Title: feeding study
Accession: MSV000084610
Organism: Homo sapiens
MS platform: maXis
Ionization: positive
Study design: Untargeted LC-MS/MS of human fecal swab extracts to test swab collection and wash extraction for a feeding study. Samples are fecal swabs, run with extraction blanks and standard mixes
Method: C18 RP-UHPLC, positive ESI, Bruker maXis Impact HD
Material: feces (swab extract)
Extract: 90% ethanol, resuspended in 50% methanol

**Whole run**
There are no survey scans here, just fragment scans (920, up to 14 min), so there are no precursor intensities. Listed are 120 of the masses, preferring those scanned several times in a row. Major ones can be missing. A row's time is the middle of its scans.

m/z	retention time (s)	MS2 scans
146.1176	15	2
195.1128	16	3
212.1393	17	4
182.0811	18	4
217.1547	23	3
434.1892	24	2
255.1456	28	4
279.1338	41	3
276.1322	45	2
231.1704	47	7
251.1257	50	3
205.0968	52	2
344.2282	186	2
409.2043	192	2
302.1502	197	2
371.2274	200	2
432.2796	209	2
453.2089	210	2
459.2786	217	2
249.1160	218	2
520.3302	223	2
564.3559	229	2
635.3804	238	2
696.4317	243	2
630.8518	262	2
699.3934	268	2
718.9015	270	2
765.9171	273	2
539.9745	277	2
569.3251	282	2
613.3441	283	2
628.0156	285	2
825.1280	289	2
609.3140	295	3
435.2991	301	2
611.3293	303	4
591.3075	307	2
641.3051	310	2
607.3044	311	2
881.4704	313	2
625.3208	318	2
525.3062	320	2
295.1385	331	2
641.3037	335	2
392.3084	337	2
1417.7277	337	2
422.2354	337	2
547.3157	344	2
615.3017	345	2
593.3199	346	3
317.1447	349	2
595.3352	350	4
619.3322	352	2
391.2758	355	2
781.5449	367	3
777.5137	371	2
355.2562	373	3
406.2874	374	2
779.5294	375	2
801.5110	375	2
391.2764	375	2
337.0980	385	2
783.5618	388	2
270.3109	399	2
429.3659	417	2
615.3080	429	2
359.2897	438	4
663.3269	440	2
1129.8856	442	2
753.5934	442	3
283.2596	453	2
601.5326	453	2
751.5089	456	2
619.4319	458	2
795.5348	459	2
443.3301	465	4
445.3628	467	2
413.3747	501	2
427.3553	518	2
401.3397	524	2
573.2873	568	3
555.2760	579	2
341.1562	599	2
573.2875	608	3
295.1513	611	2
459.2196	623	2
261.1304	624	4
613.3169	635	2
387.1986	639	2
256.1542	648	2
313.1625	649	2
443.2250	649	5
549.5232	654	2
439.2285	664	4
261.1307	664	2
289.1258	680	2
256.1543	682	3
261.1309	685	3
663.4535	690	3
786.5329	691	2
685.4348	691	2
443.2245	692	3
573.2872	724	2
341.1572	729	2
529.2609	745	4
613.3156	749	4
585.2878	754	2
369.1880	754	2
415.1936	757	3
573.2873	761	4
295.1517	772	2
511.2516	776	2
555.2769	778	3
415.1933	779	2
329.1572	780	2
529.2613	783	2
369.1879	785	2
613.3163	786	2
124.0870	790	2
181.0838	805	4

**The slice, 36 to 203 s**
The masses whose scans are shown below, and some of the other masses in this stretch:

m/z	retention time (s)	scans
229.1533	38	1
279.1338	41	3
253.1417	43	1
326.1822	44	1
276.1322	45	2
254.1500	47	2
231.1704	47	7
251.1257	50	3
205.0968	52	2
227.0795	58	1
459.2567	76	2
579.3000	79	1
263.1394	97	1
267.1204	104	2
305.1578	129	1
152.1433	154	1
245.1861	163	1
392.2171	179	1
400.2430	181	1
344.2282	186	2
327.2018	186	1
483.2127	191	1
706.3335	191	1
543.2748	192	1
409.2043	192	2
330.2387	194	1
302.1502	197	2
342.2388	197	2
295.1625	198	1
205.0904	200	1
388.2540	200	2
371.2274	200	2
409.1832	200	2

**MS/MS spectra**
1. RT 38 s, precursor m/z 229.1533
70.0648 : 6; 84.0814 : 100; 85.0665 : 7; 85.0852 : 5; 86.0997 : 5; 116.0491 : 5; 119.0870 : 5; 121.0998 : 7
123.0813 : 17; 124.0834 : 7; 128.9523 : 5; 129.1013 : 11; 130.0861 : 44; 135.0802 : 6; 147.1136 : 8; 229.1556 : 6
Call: Likely formula C11H20N2O3 ([M+H]+, ion C11H21N2O3+). Class: Carboxylic acids and derivatives.
Structure candidates for C11H20N2O3 [M+H]+, most likely first: 0.07 6-amino-2-(pent-4-enoylamino)hexanoic acid, C=CCCC(=O)NC(CCCCN)C(=O)O; 0.03 CCC=CC(=O)NC(CCCCN)C(=O)O (in silico); 0.90 none of these
Peak formulas, by exact mass: 70.0648: C4H8N+; 84.0814: C5H10N+; 116.0491: C8H6N+; 121.0998: C9H13+; 129.1013: C6H13N2O+; 130.0861: C6H12NO2+ (loss of C5H9NO); 135.0802: C9H11O+; 147.1136: C6H15N2O2+ (loss of C5H6O); 229.1556: C11H21N2O3+ precursor

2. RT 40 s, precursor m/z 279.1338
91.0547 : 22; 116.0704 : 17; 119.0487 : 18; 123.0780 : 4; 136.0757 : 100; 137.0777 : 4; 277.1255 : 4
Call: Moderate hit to tyrosyl-proline, NC(Cc1ccc(O)cc1)C(=O)N1CCCC1C(=O)O; C14H18N2O4 as [M+H]+. The formula is firmer than the structure.
Peak formulas, by exact mass: 91.0547: C7H7+; 116.0704: C5H10NO2+; 119.0487: C8H7O+; 136.0757: C8H10NO+

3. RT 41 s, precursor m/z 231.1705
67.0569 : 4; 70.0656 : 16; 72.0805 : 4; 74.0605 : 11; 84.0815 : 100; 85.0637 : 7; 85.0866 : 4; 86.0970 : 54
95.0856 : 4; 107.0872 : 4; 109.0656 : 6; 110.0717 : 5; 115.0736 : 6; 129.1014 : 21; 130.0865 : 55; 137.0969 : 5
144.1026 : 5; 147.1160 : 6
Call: Likely formula C11H22N2O3 ([M+H]+, ion C11H23N2O3+).
Structure candidates for C11H22N2O3 [M+H]+, most likely first: 0.12 6-amino-2-(3-methylbutanoylamino)hexanoic acid, CC(C)CC(=O)NC(CCCCN)C(=O)O; 0.05 Lys-C5:0, CCCCC(=O)NC(CCCCN)C(=O)O (in silico); 0.83 none of these
Peak formulas, by exact mass: 70.0656: C4H8N+; 72.0805: C4H10N+; 74.0605: C3H8NO+; 84.0815: C5H10N+; 85.0637: C5H9O+; 86.0970: C5H12N+; 109.0656: C7H9O+; 129.1014: C6H13N2O+; 130.0865: C6H12NO2+; 137.0969: C9H13O+; 144.1026: C7H14NO2+ (loss of C4H9NO)

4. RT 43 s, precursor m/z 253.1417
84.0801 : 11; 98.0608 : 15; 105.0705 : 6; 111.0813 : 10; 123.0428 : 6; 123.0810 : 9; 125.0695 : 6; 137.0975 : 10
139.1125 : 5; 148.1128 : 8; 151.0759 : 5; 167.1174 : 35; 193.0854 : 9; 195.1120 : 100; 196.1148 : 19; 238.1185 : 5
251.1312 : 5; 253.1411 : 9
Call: Low-mass fragments fit 148.1128 C10H14N+, 139.1125 C9H15O+, 111.0813 C7H11O+, 84.0801 C5H10N+.

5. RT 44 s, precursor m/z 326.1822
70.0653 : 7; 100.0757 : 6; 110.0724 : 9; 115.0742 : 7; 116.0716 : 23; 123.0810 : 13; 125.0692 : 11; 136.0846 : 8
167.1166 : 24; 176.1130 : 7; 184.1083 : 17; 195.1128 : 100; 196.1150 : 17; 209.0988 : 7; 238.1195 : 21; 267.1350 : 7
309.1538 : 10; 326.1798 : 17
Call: Likely formula C14H23N5O4 ([M+H]+, ion C14H24N5O4+).
Structure candidates for C14H23N5O4 [M+H]+, most likely first: 0.10 NC(=O)CC(NC(=O)C1CCCN1C(=O)C1CCCN1)C(N)=O; 0.04 NCCCC1NC(=O)C2CCCN2C(=O)CNC(=O)CNC1=O (in silico); 0.86 none of these
Peak formulas, by exact mass: 70.0653: C4H8N+; 100.0757: C5H10NO+; 115.0742: C6H11O2+; 116.0716: C5H10NO2+; 167.1166: C9H15N2O+; 176.1130: C5H14N5O2+; 184.1083: C8H14N3O2+; 195.1128: C10H15N2O2+; 267.1350: C13H19N2O4+ (loss of CH5N3); 309.1538: C14H21N4O4+ (loss of NH3); 326.1798: C14H24N5O4+ precursor

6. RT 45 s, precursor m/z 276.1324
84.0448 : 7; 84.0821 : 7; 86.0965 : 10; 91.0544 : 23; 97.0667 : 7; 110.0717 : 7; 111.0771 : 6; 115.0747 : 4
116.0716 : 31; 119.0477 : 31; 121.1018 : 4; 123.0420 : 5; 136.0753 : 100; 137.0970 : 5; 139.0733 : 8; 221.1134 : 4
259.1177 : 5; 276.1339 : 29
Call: Low-mass fragments fit 137.0970 C9H13O+, 116.0716 C5H10NO2+, 91.0544 C7H7+, 86.0965 C5H12N+, 84.0448 C4H6NO+. Possible markers: 91.0544 (benzyl or tropylium).

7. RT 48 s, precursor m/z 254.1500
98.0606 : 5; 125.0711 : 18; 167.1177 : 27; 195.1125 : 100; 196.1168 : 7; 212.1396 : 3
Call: Likely formula C12H19N3O3 ([M+H]+, ion C12H20N3O3+). Class: Carboxylic acids and derivatives.
Structure candidates for C12H19N3O3 [M+H]+, most likely first: 0.22 CC(=O)NCCCC1NC(=O)C2CCCN2C1=O (in silico); 0.78 none of these
Peak formulas, by exact mass: 98.0606: C5H8NO+; 125.0711: C6H9N2O+; 167.1177: C9H15N2O+ (loss of C3H5NO2); 195.1125: C10H15N2O2+ (loss of C2H5NO)

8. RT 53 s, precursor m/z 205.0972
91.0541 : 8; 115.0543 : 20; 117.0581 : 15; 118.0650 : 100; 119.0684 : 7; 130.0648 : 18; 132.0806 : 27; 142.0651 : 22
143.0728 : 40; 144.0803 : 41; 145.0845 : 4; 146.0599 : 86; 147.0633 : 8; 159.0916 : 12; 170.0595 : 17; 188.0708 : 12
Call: Neutral formula C11H12N2O2 ([M+H]+); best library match Tryptophan, SMILES C(N)(Cc1c[nH]c2ccccc12)C(=O)O.
Peak formulas, by exact mass: 91.0541: C7H7+; 115.0543: C9H7+ (loss of C2H6N2O2); 118.0650: C8H8N+ (loss of C3H5NO2); 130.0648: C9H8N+ indolylmethyl (quinolinium); 132.0806: C9H10N+ (loss of C2H3NO2); 142.0651: C10H8N+ (loss of CH5NO2); 144.0803: C10H10N+ (loss of CH3NO2); 146.0599: C9H8NO+ (loss of C2H5NO); 159.0916: C10H11N2+ tryptophan immonium; 170.0595: C11H8NO+ (loss of H2O + NH3); 188.0708: C11H10NO2+ (loss of NH3)

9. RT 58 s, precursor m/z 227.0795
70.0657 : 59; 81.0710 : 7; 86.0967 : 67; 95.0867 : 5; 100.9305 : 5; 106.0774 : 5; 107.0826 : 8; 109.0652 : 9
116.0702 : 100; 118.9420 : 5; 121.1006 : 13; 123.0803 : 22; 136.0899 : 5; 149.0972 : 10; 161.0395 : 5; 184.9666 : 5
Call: Candidate ion formulas, none certain: C6H16N2O5P+ 0.23. Low-mass fragments fit 116.0702 C5H10NO2+, 86.0967 C5H12N+, 81.0710 C6H9+, 70.0657 C4H8N+. Possible markers: 86.0967 (leucine or isoleucine immonium), 70.0657 (proline immonium).

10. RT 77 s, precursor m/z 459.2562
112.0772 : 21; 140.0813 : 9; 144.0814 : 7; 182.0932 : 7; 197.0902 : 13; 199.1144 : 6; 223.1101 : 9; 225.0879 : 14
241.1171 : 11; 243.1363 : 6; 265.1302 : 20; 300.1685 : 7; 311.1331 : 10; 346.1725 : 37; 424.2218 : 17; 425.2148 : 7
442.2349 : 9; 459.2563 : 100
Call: Low-mass fragments fit 144.0814 C10H10N+.

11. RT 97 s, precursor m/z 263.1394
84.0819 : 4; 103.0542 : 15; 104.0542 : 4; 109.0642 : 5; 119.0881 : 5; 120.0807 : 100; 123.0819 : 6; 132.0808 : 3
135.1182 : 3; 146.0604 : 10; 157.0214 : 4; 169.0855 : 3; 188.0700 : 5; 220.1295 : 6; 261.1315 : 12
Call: Likely formula C14H18N2O3 ([M+H]+, ion C14H19N2O3+). Class: Carboxylic acids and derivatives.
Peak formulas, by exact mass: 103.0542: C8H7+; 109.0642: C7H9O+; 120.0807: C8H10N+; 146.0604: C9H8NO+; 188.0700: C11H10NO2+ (loss of C3H9NO)

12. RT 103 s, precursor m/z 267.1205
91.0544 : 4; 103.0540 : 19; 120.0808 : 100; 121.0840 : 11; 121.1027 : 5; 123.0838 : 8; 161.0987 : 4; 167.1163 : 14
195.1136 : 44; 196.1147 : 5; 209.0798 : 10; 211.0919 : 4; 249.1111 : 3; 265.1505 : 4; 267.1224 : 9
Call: Low-mass fragments fit 120.0808 C8H10N+, 103.0540 C8H7+. Possible markers: 120.0808 (phenylalanine immonium).

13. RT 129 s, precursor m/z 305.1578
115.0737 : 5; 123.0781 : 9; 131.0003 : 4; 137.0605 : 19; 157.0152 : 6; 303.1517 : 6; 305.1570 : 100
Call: [M+Na]+ of C12H26O7; best candidate, uncertain: Hexaethylene glycol, OCCOCCOCCOCCOCCOCCO. This ion alone may not settle the call.

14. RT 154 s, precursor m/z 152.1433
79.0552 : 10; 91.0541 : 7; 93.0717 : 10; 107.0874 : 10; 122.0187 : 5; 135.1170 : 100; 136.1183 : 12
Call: Best ion formula, uncertain: C10H18N+. This scan alone may not settle the call.
Peak formulas, by exact mass: 79.0552: C6H7+ (loss of C4H11N); 135.1170: C10H15+ (loss of NH3)

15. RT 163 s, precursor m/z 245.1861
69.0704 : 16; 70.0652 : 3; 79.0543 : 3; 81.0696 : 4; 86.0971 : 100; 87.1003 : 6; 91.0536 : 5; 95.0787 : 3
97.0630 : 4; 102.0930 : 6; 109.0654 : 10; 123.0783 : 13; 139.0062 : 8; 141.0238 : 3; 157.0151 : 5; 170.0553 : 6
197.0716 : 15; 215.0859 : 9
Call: Likely formula C12H24N2O3 ([M+H]+, ion C12H25N2O3+).
Peak formulas, by exact mass: 69.0704: C5H9+; 86.0971: C5H12N+; 91.0536: C7H7+; 109.0654: C7H9O+

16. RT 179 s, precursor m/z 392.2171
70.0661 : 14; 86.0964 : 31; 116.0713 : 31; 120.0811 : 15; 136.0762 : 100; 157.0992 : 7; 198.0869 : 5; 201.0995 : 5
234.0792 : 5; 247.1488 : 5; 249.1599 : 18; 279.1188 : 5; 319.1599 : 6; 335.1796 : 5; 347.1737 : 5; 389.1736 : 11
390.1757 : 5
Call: Tentatively Tyr-Ile-Pro, CCC(C)C(NC(=O)C(N)Cc1ccc(O)cc1)C(=O)N1CCCC1C(=O)O or a related isomer (C20H29N3O5, [M+H]+). Class: Carboxylic acids and derivatives.
Structure candidates for C20H29N3O5 [M+H]+, most likely first: 0.24 Tyr-Ile-Pro, CCC(C)C(NC(=O)C(N)Cc1ccc(O)cc1)C(=O)N1CCCC1C(=O)O; 0.05 Tyr-Leu-Pro, CC(C)CC(NC(=O)C(N)Cc1ccc(O)cc1)C(=O)N1CCCC1C(=O)O; 0.03 Leu-Tyr-Pro, CC(C)CC(N)C(=O)NC(Cc1ccc(O)cc1)C(=O)N1CCCC1C(=O)O; 0.03 Ile-Tyr-Pro, CCC(C)C(N)C(=O)NC(Cc1ccc(O)cc1)C(=O)N1CCCC1C(=O)O; 0.65 none of these
Peak formulas, by exact mass: 70.0661: C4H8N+; 86.0964: C5H12N+; 116.0713: C5H10NO2+; 120.0811: C8H10N+; 136.0762: C8H10NO+; 198.0869: C8H12N3O3+; 247.1488: C19H19+; 249.1599: C14H21N2O2+

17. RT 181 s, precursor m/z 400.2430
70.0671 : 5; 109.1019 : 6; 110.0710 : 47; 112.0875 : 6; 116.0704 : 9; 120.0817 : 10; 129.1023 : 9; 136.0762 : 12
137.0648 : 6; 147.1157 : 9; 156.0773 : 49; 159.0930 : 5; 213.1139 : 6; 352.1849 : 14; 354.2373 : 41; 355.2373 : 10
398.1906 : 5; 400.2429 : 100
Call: Best ion formula, uncertain: C19H34N3O6+.
Peak formulas, by exact mass: 109.1019: C8H13+; 110.0710: C5H8N3+; 112.0875: C5H10N3+; 116.0704: C5H10NO2+; 120.0817: C8H10N+; 129.1023: C6H13N2O+; 136.0762: C8H10NO+; 147.1157: C11H15+; 156.0773: C6H10N3O2+; 352.1849: C17H26N3O5+; 354.2373: C18H32N3O4+ (loss of CH2O2); 400.2429: C19H34N3O6+ precursor

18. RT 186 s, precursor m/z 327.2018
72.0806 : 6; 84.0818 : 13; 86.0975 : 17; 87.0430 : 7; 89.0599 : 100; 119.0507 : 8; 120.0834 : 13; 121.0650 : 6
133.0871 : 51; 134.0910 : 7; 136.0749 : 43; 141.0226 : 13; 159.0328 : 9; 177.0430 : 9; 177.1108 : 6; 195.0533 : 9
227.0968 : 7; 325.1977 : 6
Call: Candidate ion formulas, none certain: C15H27N4O4+ 0.10. Low-mass fragments fit 89.0599 C4H9O2+, 87.0430 C4H7O2+, 86.0975 C5H12N+, 84.0818 C5H10N+, 72.0806 C4H10N+. Possible markers: 89.0599 (polyethylene glycol unit), 86.0975 (leucine or isoleucine immonium).

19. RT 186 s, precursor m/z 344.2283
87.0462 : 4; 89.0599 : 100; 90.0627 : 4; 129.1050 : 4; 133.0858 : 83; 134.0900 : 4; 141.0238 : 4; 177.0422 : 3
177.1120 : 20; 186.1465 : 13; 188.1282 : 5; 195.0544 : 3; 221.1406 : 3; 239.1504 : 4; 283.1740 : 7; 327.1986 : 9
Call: Best structure, with high confidence: heptaethylene glycol, OCCOCCOCCOCCOCCOCCOCCO (C14H30O8, [M+NH4]+).
Structure candidates for C14H30O8 [M+NH4]+, most likely first: 0.93 heptaethylene glycol, OCCOCCOCCOCCOCCOCCOCCO; 0.07 none of these
Peak formulas, by exact mass: 89.0599: C4H9O2+; 133.0858: C6H13O3+; 177.1120: C8H17O4+; 188.1282: C9H18NO3+; 283.1740: C12H27O7+ (loss of C2H7NO); 327.1986: C14H31O8+ (loss of NH3)

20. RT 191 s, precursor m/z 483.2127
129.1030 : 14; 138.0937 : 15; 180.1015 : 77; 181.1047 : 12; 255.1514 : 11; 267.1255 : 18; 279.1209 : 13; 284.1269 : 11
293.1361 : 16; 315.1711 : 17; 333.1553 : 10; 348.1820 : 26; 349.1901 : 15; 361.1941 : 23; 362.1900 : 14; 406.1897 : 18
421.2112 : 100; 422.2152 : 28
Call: Best ion formula, uncertain: C26H31N2O7+. This scan alone may not settle the call.
Peak formulas, by exact mass: 129.1030: C6H13N2O+; 180.1015: C10H14NO2+; 279.1209: C15H19O5+; 284.1269: C17H18NO3+; 315.1711: C18H23N2O3+; 349.1901: C22H25N2O2+; 421.2112: C25H29N2O4+ (loss of CH2O3)

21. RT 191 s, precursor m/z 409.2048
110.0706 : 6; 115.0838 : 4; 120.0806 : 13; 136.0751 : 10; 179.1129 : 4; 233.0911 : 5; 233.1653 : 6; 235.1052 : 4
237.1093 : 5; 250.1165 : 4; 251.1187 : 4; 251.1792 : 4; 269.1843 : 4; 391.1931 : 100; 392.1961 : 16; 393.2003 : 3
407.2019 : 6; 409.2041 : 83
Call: Best ion formula, uncertain: C19H29N4O6+. This scan alone may not settle the call.

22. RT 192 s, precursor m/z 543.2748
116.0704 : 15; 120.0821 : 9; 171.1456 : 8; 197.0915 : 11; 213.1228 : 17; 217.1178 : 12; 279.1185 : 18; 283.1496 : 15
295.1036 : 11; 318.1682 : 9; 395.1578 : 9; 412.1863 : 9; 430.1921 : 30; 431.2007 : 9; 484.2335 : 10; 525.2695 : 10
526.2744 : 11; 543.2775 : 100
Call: Low-mass fragments fit 116.0704 C5H10NO2+.

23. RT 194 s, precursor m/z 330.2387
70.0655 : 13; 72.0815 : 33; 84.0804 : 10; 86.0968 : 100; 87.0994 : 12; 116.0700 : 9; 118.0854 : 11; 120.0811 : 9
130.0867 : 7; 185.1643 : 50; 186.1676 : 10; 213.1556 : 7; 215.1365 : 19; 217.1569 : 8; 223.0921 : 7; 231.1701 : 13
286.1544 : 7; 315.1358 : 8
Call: Likely formula C16H31N3O4 ([M+H]+, ion C16H32N3O4+).
Structure candidates for C16H31N3O4 [M+H]+, most likely first: 0.11 Leu-Val-Val, CC(C)CC(N)C(=O)NC(C(=O)NC(C(=O)O)C(C)C)C(C)C; 0.05 Ile-Val-Val, CCC(C)C(N)C(=O)NC(C(=O)NC(C(=O)O)C(C)C)C(C)C; 0.05 Val-Ile-Val, CCC(C)C(NC(=O)C(N)C(C)C)C(=O)NC(C(=O)O)C(C)C; 0.03 Val-Leu-Val, CC(C)CC(NC(=O)C(N)C(C)C)C(=O)NC(C(=O)O)C(C)C; 0.76 none of these
Peak formulas, by exact mass: 70.0655: C4H8N+; 72.0815: C4H10N+; 84.0804: C5H10N+; 86.0968: C5H12N+; 116.0700: C5H10NO2+; 118.0854: C5H12NO2+; 120.0811: C8H10N+; 130.0867: C6H12NO2+; 185.1643: C10H21N2O+; 231.1701: C11H23N2O3+ (loss of C5H9NO)

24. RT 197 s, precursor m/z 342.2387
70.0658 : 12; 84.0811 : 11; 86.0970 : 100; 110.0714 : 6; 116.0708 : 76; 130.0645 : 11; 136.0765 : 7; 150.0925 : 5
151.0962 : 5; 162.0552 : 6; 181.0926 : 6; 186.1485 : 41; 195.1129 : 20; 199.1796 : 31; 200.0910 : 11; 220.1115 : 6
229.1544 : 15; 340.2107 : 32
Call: Likely formula C17H31N3O4 ([M+H]+, ion C17H32N3O4+).
Structure candidates for C17H31N3O4 [M+H]+, most likely first: 0.07 Ile-Ile-Pro, CCC(C)C(N)C(=O)NC(C(=O)N1CCCC1C(=O)O)C(C)CC; 0.03 Ile-Leu-Pro, CCC(C)C(N)C(=O)NC(CC(C)C)C(=O)N1CCCC1C(=O)O; 0.90 none of these
Peak formulas, by exact mass: 70.0658: C4H8N+; 84.0811: C5H10N+; 86.0970: C5H12N+; 110.0714: C5H8N3+; 116.0708: C5H10NO2+; 130.0645: C9H8N+; 136.0765: C8H10NO+; 151.0962: C6H15O4+; 162.0552: C9H8NO2+; 186.1485: C10H20NO2+; 195.1129: C10H15N2O2+; 199.1796: C11H23N2O+; 200.0910: C9H14NO4+; 229.1544: C11H21N2O3+

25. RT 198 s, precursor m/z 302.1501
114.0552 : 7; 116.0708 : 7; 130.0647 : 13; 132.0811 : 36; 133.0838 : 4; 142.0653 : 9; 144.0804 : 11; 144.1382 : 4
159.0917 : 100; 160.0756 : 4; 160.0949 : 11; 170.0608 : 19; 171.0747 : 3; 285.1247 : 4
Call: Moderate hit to trp-pro, NC(Cc1c[nH]c2ccccc12)C(=O)N1CCCC1C(=O)O; C16H19N3O3 as [M+H]+. The formula is firmer than the structure.
Peak formulas, by exact mass: 132.0811: C9H10N+; 144.0804: C10H10N+; 159.0917: C10H11N2+; 170.0608: C11H8NO+; 285.1247: C16H17N2O3+ (loss of NH3)

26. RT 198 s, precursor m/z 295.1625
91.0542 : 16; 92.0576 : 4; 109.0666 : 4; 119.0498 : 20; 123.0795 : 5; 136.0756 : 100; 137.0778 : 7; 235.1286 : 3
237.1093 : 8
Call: [M+H]+ of C15H22N2O4: H-Tyr-Leu-OH, CC(C)CC(NC(=O)C(N)Cc1ccc(O)cc1)C(=O)O, or an isomer much like it.
Structure candidates for C15H22N2O4 [M+H]+, most likely first: 0.20 H-Tyr-Leu-OH, CC(C)CC(NC(=O)C(N)Cc1ccc(O)cc1)C(=O)O; 0.09 H-Tyr-Ile-OH, CCC(C)C(NC(=O)C(N)Cc1ccc(O)cc1)C(=O)O; 0.71 none of these
Peak formulas, by exact mass: 91.0542: C7H7+; 119.0498: C8H7O+; 136.0756: C8H10NO+

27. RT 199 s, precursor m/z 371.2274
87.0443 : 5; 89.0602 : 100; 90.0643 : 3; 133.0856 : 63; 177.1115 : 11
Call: Best structure, with high confidence: Octaethylene glycol, OCCOCCOCCOCCOCCOCCOCCOCCO (C16H34O9, [M+H]+).
Structure candidates for C16H34O9 [M+H]+, most likely first: 0.92 Octaethylene glycol, OCCOCCOCCOCCOCCOCCOCCOCCO; 0.08 none of these
Peak formulas, by exact mass: 87.0443: C4H7O2+; 89.0602: C4H9O2+; 133.0856: C6H13O3+; 177.1115: C8H17O4+

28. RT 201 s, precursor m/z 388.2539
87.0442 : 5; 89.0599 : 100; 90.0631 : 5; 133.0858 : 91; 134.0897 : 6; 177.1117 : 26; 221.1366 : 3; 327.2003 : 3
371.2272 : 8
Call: Appears at about the same time as scan 27, and the two masses fit one molecule, C16H34O9, as [M+H]+ there and [M+NH4]+ here. Likely Octaethylene glycol, OCCOCCOCCOCCOCCOCCOCCOCCO (C16H34O9, [M+NH4]+).
Structure candidates for C16H34O9 [M+NH4]+, most likely first: 0.88 Octaethylene glycol, OCCOCCOCCOCCOCCOCCOCCOCCO; 0.12 none of these
Peak formulas, by exact mass: 87.0442: C4H7O2+; 89.0599: C4H9O2+; 133.0858: C6H13O3+; 177.1117: C8H17O4+; 371.2272: C16H35O9+ (loss of NH3)

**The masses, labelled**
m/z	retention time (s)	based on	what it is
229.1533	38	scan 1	probably C11H20N2O3 [M+H]+
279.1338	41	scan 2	tentatively tyrosyl-proline or an isomer, C14H18N2O4 [M+H]+
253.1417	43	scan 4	not assigned
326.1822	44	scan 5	probably C14H23N5O4 [M+H]+
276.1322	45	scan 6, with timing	probably [M+Na]+ of the molecule that gives 254.1500 (C12H19N3O3)
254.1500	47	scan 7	probably C12H19N3O3 [M+H]+
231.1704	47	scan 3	probably C11H22N2O3 [M+H]+
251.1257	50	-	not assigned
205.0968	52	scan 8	putatively Tryptophan, C11H12N2O2 [M+H]+
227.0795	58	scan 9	not assigned
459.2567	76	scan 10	not assigned
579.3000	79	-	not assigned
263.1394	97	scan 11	probably C14H18N2O3 [M+H]+
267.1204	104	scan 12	not assigned
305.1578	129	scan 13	tentatively Hexaethylene glycol, C12H26O7 [M+Na]+, usually a lab contaminant
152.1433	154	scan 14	tentatively C10H18N+
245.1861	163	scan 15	probably C12H24N2O3 [M+H]+
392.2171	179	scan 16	tentatively Tyr-Ile-Pro or an isomer, C20H29N3O5 [M+H]+
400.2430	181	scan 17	tentatively C19H34N3O6+
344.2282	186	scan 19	heptaethylene glycol, C14H30O8 [M+NH4]+, usually a lab contaminant
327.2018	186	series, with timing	probably [M+H]+ of the molecule that gives 344.2282 (heptaethylene glycol), usually a lab contaminant
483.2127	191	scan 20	tentatively C26H31N2O7+
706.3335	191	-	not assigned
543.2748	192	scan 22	not assigned
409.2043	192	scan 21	tentatively C19H29N4O6+
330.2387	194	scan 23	probably C16H31N3O4 [M+H]+
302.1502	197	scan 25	tentatively trp-pro or an isomer, C16H19N3O3 [M+H]+
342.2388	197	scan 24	probably C17H31N3O4 [M+H]+
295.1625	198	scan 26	H-Tyr-Leu-OH or an isomer, C15H22N2O4 [M+H]+
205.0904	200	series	likely a PEG-type polymer or detergent, in a series with steps of C2H4O
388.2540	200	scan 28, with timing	probably [M+NH4]+ of the molecule that gives 371.2274 (Octaethylene glycol), usually a lab contaminant
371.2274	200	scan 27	Octaethylene glycol, C16H34O9 [M+H]+, usually a lab contaminant
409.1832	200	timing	probably [M+K]+ of the molecule that gives 371.2274 (Octaethylene glycol), usually a lab contaminant

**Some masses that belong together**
- At 47 s, 2 masses probably come from one molecule, C12H19N3O3: 254.1500 [M+H]+ and 276.1322 [M+Na]+.
- At 186 s, 2 masses probably come from one molecule, heptaethylene glycol (C14H30O8), usually a lab contaminant: 344.2282 [M+NH4]+ and 327.2018 [M+H]+.
- At 200 s, 3 masses probably come from one molecule, Octaethylene glycol (C16H34O9), usually a lab contaminant: 371.2274 [M+H]+, 388.2540 [M+NH4]+ and 409.1832 [M+K]+.